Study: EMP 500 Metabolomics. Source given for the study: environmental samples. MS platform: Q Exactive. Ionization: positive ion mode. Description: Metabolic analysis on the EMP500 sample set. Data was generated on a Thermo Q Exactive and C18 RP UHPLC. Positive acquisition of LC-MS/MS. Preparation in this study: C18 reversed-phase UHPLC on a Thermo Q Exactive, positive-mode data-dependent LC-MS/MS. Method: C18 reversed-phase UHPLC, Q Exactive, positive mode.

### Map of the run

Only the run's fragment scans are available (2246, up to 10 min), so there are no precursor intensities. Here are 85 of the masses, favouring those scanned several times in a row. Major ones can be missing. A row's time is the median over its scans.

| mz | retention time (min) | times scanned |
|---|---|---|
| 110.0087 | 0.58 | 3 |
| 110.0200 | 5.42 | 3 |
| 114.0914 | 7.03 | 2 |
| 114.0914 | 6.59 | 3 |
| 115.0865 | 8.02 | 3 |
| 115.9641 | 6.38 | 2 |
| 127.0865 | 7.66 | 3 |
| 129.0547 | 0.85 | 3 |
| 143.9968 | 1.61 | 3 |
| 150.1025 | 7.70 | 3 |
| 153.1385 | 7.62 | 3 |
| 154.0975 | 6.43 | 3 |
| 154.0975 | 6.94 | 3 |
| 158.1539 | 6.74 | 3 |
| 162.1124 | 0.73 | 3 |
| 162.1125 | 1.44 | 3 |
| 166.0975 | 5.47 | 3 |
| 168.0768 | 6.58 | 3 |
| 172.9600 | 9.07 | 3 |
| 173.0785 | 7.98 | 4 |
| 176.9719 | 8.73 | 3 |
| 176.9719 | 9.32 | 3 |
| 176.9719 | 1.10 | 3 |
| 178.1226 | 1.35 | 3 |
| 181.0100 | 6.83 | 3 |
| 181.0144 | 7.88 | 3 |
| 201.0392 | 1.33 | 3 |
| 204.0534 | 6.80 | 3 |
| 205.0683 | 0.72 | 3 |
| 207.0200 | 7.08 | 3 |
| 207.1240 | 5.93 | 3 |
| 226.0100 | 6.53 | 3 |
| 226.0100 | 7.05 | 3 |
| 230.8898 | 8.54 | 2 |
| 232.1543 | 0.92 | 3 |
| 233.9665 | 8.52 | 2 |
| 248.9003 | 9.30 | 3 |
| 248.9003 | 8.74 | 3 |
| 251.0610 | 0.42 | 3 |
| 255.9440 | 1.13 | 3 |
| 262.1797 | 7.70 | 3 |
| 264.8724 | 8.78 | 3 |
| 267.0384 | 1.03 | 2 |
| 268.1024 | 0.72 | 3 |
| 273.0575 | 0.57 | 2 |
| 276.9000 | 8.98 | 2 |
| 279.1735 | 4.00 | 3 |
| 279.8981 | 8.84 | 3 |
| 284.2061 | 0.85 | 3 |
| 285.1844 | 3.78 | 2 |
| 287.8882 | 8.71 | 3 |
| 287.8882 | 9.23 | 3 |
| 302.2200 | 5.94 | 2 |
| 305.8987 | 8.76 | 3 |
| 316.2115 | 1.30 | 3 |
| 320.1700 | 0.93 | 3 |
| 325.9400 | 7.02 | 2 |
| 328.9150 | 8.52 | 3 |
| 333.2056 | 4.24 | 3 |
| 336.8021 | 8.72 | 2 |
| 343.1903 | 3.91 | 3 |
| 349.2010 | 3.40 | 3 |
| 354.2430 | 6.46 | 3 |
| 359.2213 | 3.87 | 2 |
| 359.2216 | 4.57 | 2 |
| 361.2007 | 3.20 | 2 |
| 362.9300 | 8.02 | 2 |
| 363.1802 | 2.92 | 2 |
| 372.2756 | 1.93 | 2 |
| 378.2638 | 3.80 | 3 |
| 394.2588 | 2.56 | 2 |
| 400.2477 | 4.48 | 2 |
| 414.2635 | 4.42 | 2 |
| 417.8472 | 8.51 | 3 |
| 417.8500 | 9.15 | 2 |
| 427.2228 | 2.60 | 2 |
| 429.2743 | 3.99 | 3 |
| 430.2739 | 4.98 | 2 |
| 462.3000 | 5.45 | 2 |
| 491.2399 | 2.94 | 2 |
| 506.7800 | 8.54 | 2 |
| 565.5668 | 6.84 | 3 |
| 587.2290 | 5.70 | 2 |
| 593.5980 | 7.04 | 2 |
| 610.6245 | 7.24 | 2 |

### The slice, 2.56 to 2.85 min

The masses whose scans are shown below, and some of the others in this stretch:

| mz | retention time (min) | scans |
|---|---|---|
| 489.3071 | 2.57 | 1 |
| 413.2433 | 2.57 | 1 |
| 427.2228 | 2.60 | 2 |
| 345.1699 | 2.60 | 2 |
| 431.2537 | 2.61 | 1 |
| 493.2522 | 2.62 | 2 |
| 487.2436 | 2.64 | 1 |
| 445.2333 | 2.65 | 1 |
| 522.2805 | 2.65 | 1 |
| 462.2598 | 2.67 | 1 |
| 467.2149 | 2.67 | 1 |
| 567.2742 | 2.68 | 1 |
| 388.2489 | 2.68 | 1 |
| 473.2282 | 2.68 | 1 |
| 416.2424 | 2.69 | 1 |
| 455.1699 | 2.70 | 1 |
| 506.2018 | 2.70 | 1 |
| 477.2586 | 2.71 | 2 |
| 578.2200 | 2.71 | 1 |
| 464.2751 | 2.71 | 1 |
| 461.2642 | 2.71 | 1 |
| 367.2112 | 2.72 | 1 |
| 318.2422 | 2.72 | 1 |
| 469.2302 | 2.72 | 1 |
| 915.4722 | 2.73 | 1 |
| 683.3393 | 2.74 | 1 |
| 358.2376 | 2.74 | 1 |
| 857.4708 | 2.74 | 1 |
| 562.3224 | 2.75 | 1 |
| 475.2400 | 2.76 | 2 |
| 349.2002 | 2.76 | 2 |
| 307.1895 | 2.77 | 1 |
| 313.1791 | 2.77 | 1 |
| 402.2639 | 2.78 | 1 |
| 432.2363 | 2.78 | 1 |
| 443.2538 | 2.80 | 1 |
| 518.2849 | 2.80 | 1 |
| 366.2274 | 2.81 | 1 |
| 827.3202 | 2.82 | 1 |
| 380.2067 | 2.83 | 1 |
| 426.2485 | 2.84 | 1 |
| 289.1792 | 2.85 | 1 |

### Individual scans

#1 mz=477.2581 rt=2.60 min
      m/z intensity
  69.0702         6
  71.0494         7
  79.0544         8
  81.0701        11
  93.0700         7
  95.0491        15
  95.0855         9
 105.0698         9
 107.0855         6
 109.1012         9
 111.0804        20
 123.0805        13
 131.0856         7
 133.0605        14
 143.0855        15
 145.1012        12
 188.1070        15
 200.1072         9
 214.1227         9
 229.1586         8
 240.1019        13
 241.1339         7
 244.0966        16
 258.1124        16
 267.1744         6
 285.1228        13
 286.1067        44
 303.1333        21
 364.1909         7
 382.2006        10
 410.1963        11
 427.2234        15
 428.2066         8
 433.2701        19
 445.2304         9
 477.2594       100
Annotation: Tentative composition C25H37N2O7+.
Peak assignments:
  69.0702 C5H9+
  71.0494 C4H7O+
  79.0544 C6H7+
  81.0701 C6H9+
  93.0700 C7H9+
  95.0491 C6H7O+
  95.0855 C7H11+
  105.0698 C8H9+
  107.0855 C8H11+
  109.1012 C8H13+
  111.0804 C7H11O+
  123.0805 C8H11O+
  133.0605 C4H9N2O3+
  143.0855 C11H11+
  188.1070 C12H14NO+
  200.1072 C13H14NO+
  214.1227 C14H16NO+
  229.1586 C16H21O+
  240.1019 C15H14NO2+
  241.1339 C15H17N2O+
  244.0966 C14H14NO3+
  258.1124 C15H16NO3+
  267.1744 C19H23O+
  285.1228 C16H17N2O3+
  286.1067 C16H16NO4+
  303.1333 C16H19N2O4+
  364.1909 C23H26NO3+
  382.2006 C23H28NO4+
  410.1963 C24H28NO5+
  427.2234 C24H31N2O5+
  428.2066 C24H30NO6+
  433.2701 C24H37N2O5+ (loss of CO2)
  477.2594 precursor

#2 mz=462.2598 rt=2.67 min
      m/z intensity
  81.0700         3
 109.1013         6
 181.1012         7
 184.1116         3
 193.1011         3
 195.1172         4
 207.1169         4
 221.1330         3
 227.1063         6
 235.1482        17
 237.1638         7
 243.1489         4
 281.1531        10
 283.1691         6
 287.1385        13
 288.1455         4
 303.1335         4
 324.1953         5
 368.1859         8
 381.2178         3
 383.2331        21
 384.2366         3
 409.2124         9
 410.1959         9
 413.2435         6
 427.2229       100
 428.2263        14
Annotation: Tentative composition C24H36N3O6+.
Peak assignments:
  109.1013 C8H13+
  181.1012 C14H13+
  195.1172 C15H15+
  227.1063 C15H15O2+
  235.1482 C18H19+
  237.1638 C18H21+
  243.1489 C15H19N2O+
  281.1531 C19H21O2+
  283.1691 C19H23O2+
  287.1385 C16H19N2O3+
  324.1953 C21H26NO2+
  368.1859 C22H26NO4+
  383.2331 C23H31N2O3+ (loss of CH5NO3)
  409.2124 C24H29N2O4+ (loss of 2 H2O + NH3)
  427.2229 C24H31N2O5+ (loss of H2O + NH3)

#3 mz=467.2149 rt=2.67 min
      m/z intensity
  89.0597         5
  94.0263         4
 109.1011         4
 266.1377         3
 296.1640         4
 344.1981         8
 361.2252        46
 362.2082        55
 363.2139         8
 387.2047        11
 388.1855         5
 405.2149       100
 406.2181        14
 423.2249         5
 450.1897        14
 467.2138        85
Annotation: Likely formula C24H32N2O6 ([M+Na]+, ion C24H32N2NaO6+).
Peak assignments:
  296.1640 C19H22NO2+
  344.1981 C22H27NNaO+
  361.2252 C22H30N2NaO+
  362.2082 C22H29NNaO2+
  387.2047 C23H28N2NaO2+ (loss of CH4O4)
  405.2149 C23H30N2NaO3+ (loss of CH2O3)
  423.2249 C23H32N2NaO4+ (loss of CO2)
  450.1897 C24H29NNaO6+ (loss of NH3)
  467.2138 precursor

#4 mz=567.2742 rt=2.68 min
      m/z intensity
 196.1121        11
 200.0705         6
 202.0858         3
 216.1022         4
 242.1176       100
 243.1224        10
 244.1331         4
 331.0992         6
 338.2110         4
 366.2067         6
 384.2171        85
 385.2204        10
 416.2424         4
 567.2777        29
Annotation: Tentative formulas, best first: C24H43N2O13+ 0.21.

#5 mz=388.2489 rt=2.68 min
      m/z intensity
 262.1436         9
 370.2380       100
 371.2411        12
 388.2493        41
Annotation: Tentative composition C23H34NO4+.
Peak assignments:
  262.1436 C15H20NO3+
  370.2380 C23H32NO3+ (loss of H2O)
  388.2493 precursor

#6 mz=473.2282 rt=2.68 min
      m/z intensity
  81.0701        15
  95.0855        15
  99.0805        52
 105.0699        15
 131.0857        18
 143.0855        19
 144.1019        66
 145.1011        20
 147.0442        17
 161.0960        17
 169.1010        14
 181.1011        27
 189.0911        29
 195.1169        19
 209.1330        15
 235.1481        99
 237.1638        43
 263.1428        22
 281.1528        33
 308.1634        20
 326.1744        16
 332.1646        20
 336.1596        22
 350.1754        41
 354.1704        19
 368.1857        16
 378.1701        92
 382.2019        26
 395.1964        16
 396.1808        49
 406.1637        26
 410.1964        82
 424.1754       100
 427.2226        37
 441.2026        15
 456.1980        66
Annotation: Tentative composition C25H33N2O7+.
Peak assignments:
  81.0701 C6H9+
  95.0855 C7H11+
  99.0805 C6H11O+
  105.0699 C8H9+
  143.0855 C11H11+
  144.1019 C7H14NO2+
  147.0442 C9H7O2+
  161.0960 C11H13O+
  169.1010 C13H13+
  181.1011 C14H13+
  189.0911 C12H13O2+
  195.1169 C15H15+
  209.1330 C16H17+
  235.1481 C18H19+
  237.1638 C18H21+
  263.1428 C19H19O+
  281.1528 C19H21O2+
  308.1634 C20H22NO2+
  326.1744 C20H24NO3+
  332.1646 C22H22NO2+
  336.1596 C21H22NO3+
  350.1754 C22H24NO3+
  354.1704 C21H24NO4+
  368.1857 C22H26NO4+
  378.1701 C23H24NO4+
  382.2019 C23H28NO4+ (loss of C2H5NO3)
  395.1964 C23H27N2O4+ (loss of C2H6O3)
  396.1808 C23H26NO5+ (loss of C2H7NO2)
  406.1637 C24H24NO5+
  410.1964 C24H28NO5+ (loss of CH5NO2)
  424.1754 C24H26NO6+
  427.2226 C24H31N2O5+ (loss of CH2O2)
  441.2026 C24H29N2O6+ (loss of CH4O)

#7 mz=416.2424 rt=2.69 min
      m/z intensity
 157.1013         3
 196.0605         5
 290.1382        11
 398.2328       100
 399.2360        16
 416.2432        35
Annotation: Tentative composition C24H34NO5+.
Peak assignments:
  196.0605 C9H10NO4+
  290.1382 C16H20NO4+
  398.2328 C24H32NO4+ (loss of H2O)
  416.2432 precursor

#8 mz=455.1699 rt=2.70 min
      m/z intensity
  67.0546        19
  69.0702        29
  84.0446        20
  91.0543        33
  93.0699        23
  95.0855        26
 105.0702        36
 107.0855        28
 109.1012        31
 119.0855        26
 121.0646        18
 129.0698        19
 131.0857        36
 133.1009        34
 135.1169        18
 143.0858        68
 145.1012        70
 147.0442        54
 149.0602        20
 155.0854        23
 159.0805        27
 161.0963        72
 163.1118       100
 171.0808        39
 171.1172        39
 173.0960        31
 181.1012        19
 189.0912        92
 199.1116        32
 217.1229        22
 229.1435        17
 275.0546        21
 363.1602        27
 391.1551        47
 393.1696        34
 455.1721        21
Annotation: Tentative composition C25H27O8+.
Peak assignments:
  67.0546 C5H7+
  69.0702 C5H9+
  91.0543 C7H7+
  93.0699 C7H9+
  95.0855 C7H11+
  105.0702 C8H9+
  107.0855 C8H11+
  109.1012 C8H13+
  119.0855 C9H11+
  121.0646 C8H9O+
  129.0698 C10H9+
  133.1009 C10H13+
  135.1169 C10H15+
  143.0858 C11H11+
  147.0442 C9H7O2+
  149.0602 C9H9O2+
  155.0854 C12H11+
  159.0805 C11H11O+
  161.0963 C11H13O+
  163.1118 C11H15O+
  171.0808 C12H11O+
  171.1172 C13H15+
  173.0960 C12H13O+
  181.1012 C14H13+
  189.0912 C12H13O2+
  199.1116 C14H15O+
  217.1229 C14H17O2+
  275.0546 C14H11O6+
  363.1602 C23H23O4+ (loss of C2H4O4)
  391.1551 C24H23O5+ (loss of CH2O2 + H2O)
  393.1696 C24H25O5+ (loss of CH2O3)
  455.1721 precursor

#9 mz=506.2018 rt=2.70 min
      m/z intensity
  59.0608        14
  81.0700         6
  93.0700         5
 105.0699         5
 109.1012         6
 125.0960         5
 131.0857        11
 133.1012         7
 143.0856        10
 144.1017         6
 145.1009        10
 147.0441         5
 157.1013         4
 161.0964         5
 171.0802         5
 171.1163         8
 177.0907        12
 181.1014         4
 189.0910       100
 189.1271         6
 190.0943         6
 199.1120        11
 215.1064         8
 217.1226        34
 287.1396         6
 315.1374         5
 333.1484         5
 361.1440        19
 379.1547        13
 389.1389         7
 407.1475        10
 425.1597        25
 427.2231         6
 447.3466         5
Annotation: Tentative formulas, best first: C25H32NO10+ 0.82. If C25H32NO10+: assigned ions: 425.1597 C24H25O7+, 407.1475 C24H23O6+, 389.1389 C24H21O5+, 379.1547 C23H23O5+, 361.1440 C23H21O4+, 333.1484 C22H21O3+, 315.1374 C22H19O2+, 217.1226 C14H17O2+, 215.1064 C14H15O2+, 199.1120 C14H15O+, 189.1271 C13H17O+, 189.0910 C12H13O2+, 181.1014 C14H13+, 177.0907 C11H13O2+, 171.1163 C13H15+, 171.0802 C12H11O+, 161.0964 C11H13O+, 157.1013 C12H13+, 147.0441 C9H7O2+, 143.0856 C11H11+, 133.1012 C10H13+, 125.0960 C8H13O+, 109.1012 C8H13+, 105.0699 C8H9+, 93.0700 C7H9+, 81.0700 C6H9+.

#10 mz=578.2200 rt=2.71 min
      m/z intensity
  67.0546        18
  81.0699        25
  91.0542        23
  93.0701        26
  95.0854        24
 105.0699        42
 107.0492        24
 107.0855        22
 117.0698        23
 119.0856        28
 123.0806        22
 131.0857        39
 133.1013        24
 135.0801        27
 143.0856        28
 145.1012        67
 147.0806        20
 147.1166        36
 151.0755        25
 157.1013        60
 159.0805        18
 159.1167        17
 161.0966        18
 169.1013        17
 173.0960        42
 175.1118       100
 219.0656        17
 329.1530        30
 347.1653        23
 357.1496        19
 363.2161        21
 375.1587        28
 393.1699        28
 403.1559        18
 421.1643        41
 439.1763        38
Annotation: Small ions: 169.1013 C13H13+, 159.1167 C12H15+, 157.1013 C12H13+, 147.1166 C11H15+, 143.0856 C11H11+, 133.1013 C10H13+, 123.0806 C8H11O+, 119.0856 C9H11+, 117.0698 C9H9+, 107.0855 C8H11+, 107.0492 C7H7O+, 105.0699 C8H9+, 95.0854 C7H11+, 93.0701 C7H9+, 91.0542 C7H7+, 81.0699 C6H9+, 67.0546 C5H7+. Commonly read as 91.0542 (benzyl or tropylium), though other structures fit. Tentative formulas, best first: C32H36NO7S+ 0.46.

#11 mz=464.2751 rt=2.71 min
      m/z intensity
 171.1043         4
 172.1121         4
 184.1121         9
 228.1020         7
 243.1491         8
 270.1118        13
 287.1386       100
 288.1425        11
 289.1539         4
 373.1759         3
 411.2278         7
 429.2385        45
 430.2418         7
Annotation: Likely formula C24H34N2O6 ([M+NH4]+, ion C24H38N3O6+).
Peak assignments:
  184.1121 C13H14N+
  228.1020 C14H14NO2+
  243.1491 C15H19N2O+
  287.1386 C16H19N2O3+
  411.2278 C24H31N2O4+ (loss of 2 H2O + NH3)
  429.2385 C24H33N2O5+ (loss of H2O + NH3)

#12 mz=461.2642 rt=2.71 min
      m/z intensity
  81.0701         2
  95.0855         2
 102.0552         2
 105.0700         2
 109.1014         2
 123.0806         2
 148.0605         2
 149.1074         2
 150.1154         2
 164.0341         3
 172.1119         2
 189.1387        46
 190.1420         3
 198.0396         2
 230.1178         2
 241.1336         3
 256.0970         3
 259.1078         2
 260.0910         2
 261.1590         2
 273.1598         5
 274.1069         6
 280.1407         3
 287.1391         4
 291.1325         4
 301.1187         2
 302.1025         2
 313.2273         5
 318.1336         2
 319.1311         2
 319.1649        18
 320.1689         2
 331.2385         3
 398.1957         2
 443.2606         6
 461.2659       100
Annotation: Tentative composition C25H37N2O6+. This ion alone may not settle the call.
Peak assignments:
  95.0855 C7H11+
  102.0552 C4H8NO2+
  109.1014 C8H13+
  164.0341 C8H6NO3+
  189.1387 C12H17N2+
  198.0396 C8H8NO5+
  230.1178 C14H16NO2+
  241.1336 C15H17N2O+
  256.0970 C15H14NO3+
  261.1590 C15H21N2O2+
  273.1598 C16H21N2O2+
  274.1069 C15H16NO4+
  287.1391 C16H19N2O3+
  301.1187 C16H17N2O4+
  313.2273 C20H29N2O+
  318.1336 C17H20NO5+
  319.1649 C17H23N2O4+
  331.2385 C20H31N2O2+
  398.1957 C23H28NO5+
  461.2659 precursor

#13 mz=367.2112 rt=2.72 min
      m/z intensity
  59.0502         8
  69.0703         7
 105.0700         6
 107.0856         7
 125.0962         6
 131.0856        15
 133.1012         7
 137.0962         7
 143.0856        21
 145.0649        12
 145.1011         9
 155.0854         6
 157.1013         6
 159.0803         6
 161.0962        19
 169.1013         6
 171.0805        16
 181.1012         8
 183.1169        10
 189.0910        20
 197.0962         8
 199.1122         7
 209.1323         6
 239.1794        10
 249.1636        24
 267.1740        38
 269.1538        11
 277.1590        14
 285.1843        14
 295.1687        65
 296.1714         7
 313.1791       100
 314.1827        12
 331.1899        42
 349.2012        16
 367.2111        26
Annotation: The ion is C20H31O6+.
Peak assignments:
  69.0703 C5H9+
  105.0700 C8H9+
  107.0856 C8H11+
  125.0962 C8H13O+
  133.1012 C10H13+
  137.0962 C9H13O+
  143.0856 C11H11+
  145.0649 C10H9O+
  155.0854 C12H11+
  157.1013 C12H13+
  159.0803 C11H11O+
  161.0962 C11H13O+
  169.1013 C13H13+
  171.0805 C12H11O+
  181.1012 C14H13+
  183.1169 C14H15+
  189.0910 C12H13O2+
  197.0962 C14H13O+
  199.1122 C14H15O+
  239.1794 C18H23+
  249.1636 C19H21+
  267.1740 C19H23O+
  269.1538 C18H21O2+
  277.1590 C20H21O+
  285.1843 C19H25O2+
  295.1687 C20H23O2+
  313.1791 C20H25O3+ (loss of 3 H2O)
  331.1899 C20H27O4+ (loss of 2 H2O)
  349.2012 C20H29O5+ (loss of H2O)
  367.2111 precursor

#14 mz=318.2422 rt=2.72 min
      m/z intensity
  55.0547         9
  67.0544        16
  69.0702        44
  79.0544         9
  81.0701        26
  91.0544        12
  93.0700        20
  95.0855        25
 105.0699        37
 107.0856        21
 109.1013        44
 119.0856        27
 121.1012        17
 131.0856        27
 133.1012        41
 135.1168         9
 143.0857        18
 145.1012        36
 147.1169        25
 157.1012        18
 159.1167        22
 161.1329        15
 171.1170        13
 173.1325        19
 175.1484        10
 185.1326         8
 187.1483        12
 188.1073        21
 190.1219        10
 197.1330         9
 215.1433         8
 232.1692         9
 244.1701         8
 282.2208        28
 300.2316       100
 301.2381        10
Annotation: The ion is C20H32NO2+.
Peak assignments:
  55.0547 C4H7+
  67.0544 C5H7+
  69.0702 C5H9+
  79.0544 C6H7+
  81.0701 C6H9+
  91.0544 C7H7+
  93.0700 C7H9+
  95.0855 C7H11+
  105.0699 C8H9+
  107.0856 C8H11+
  109.1013 C8H13+
  119.0856 C9H11+
  121.1012 C9H13+
  133.1012 C10H13+
  135.1168 C10H15+
  143.0857 C11H11+
  147.1169 C11H15+
  157.1012 C12H13+
  159.1167 C12H15+
  161.1329 C12H17+
  171.1170 C13H15+
  173.1325 C13H17+
  175.1484 C13H19+
  185.1326 C14H17+
  187.1483 C14H19+
  188.1073 C12H14NO+
  190.1219 C12H16NO+
  215.1433 C15H19O+
  232.1692 C15H22NO+ (loss of C5H10O)
  244.1701 C16H22NO+ (loss of C4H10O)
  282.2208 C20H28N+ (loss of 2 H2O)
  300.2316 C20H30NO+ (loss of H2O)

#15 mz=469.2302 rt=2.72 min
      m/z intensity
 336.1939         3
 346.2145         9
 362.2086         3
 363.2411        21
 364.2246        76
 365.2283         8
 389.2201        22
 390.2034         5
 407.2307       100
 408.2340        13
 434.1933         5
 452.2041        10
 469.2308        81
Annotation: Comes out with scan 11, and the two masses fit one molecule, C24H34N2O6, as [M+NH4]+ there and [M+Na]+ here. The ion is then C24H34N2NaO6+.
Peak assignments:
  346.2145 C22H29NNaO+
  363.2411 C22H32N2NaO+
  364.2246 C22H31NNaO2+
  389.2201 C23H30N2NaO2+ (loss of CH4O4)
  390.2034 C23H29NNaO3+ (loss of CH5NO3)
  407.2307 C23H32N2NaO3+ (loss of CH2O3)
  452.2041 C24H31NNaO6+ (loss of NH3)
  469.2308 precursor

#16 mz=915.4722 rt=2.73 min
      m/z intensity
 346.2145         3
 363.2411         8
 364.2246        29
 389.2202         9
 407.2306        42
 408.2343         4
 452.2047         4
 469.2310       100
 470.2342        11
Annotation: Comes out with scan 11, and the two masses fit one molecule, C24H34N2O6, as [M+NH4]+ there and [2M+Na]+ here. The ion is then C48H68N4NaO12+.
Peak assignments:
  363.2411 C22H32N2NaO+

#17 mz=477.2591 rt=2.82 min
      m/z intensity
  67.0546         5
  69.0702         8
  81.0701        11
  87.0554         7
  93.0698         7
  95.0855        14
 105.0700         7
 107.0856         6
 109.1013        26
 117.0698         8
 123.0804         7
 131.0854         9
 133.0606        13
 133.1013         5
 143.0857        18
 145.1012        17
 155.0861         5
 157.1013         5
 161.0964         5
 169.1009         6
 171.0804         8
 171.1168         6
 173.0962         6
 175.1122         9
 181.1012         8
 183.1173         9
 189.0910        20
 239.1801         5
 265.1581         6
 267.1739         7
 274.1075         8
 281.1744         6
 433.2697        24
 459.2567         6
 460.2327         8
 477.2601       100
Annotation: Tentative composition C25H37N2O7+.
Candidates for C25H33NO7 [M+NH4]+, with the chance of each:
  Lankacidin C, CC(=O)C(=O)NC1C=C(C)C=CC(O)CC=C(C)C=CC(O)CC2OC(=O)C1(C)C(=O)C2C (10%)
  none of these (90%)
Peak assignments:
  67.0546 C5H7+
  69.0702 C5H9+
  81.0701 C6H9+
  87.0554 C3H7N2O+
  93.0698 C7H9+
  95.0855 C7H11+
  105.0700 C8H9+
  107.0856 C8H11+
  109.1013 C8H13+
  117.0698 C9H9+
  123.0804 C8H11O+
  133.0606 C4H9N2O3+
  133.1013 C10H13+
  143.0857 C11H11+
  155.0861 C12H11+
  157.1013 C12H13+
  161.0964 C11H13O+
  169.1009 C13H13+
  171.0804 C12H11O+
  171.1168 C13H15+
  173.0962 C12H13O+
  175.1122 C12H15O+
  181.1012 C14H13+
  183.1173 C14H15+
  189.0910 C12H13O2+
  239.1801 C18H23+
  265.1581 C19H21O+
  267.1739 C19H23O+
  274.1075 C15H16NO4+
  281.1744 C16H25O4+
  433.2697 C24H37N2O5+ (loss of CO2)
  460.2327 C25H34NO7+ (loss of NH3)
  477.2601 precursor

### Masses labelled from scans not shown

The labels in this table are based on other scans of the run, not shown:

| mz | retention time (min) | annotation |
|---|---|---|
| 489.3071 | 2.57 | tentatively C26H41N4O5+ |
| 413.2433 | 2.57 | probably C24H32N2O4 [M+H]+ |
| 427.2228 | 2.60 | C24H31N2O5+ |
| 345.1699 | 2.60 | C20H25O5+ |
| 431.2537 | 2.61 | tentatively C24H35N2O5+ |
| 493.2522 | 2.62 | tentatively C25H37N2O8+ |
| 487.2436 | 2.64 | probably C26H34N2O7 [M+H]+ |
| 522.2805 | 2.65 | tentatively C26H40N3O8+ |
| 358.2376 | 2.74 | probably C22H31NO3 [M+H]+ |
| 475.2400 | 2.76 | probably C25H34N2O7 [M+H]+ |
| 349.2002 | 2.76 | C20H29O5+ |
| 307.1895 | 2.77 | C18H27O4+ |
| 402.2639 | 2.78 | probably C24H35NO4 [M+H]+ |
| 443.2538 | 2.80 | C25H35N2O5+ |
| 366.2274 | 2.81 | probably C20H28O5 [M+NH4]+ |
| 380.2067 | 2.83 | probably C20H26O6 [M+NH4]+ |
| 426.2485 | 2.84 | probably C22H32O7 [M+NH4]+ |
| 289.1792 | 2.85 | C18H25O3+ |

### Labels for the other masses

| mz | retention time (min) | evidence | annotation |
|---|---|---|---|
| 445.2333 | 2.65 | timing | probably [M+H]+ of the molecule that gives 467.2149 (C24H32N2O6) |
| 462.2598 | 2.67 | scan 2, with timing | probably [M+NH4]+ of the molecule that gives 467.2149 (C24H32N2O6) |
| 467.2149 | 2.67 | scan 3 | probably C24H32N2O6 [M+Na]+ |
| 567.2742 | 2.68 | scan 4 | unlabelled |
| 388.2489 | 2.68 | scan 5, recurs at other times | tentatively C23H34NO4+ (perhaps background, or a peak's tail) |
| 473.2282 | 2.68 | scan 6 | tentatively C25H33N2O7+ |
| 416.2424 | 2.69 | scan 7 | tentatively C24H34NO5+ |
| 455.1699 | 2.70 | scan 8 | tentatively C25H27O8+ |
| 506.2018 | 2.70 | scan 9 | unlabelled |
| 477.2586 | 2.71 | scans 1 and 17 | tentatively C25H37N2O7+ |
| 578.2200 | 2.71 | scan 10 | unlabelled |
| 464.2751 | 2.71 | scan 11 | probably C24H34N2O6 [M+NH4]+ |
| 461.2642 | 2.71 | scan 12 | tentatively C25H37N2O6+ |
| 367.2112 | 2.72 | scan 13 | C20H31O6+ |
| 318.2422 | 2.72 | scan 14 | C20H32NO2+ |
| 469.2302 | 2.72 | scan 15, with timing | probably [M+Na]+ of the molecule that gives 464.2751 (C24H34N2O6) |
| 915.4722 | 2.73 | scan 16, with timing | probably [2M+Na]+ of the molecule that gives 464.2751 (C24H34N2O6) |
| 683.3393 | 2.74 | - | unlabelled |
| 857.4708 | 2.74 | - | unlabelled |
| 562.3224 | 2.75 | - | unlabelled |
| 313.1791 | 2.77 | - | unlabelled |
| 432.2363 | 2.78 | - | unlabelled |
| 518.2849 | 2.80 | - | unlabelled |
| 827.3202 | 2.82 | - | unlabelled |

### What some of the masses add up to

- At 2.67 min, 3 masses probably come from one molecule, C24H32N2O6: 467.2149 [M+Na]+, 445.2333 [M+H]+ and 462.2598 [M+NH4]+.
- At 2.71 min, 3 masses probably come from one molecule, C24H34N2O6: 464.2751 [M+NH4]+, 469.2302 [M+Na]+ and 915.4722 [2M+Na]+.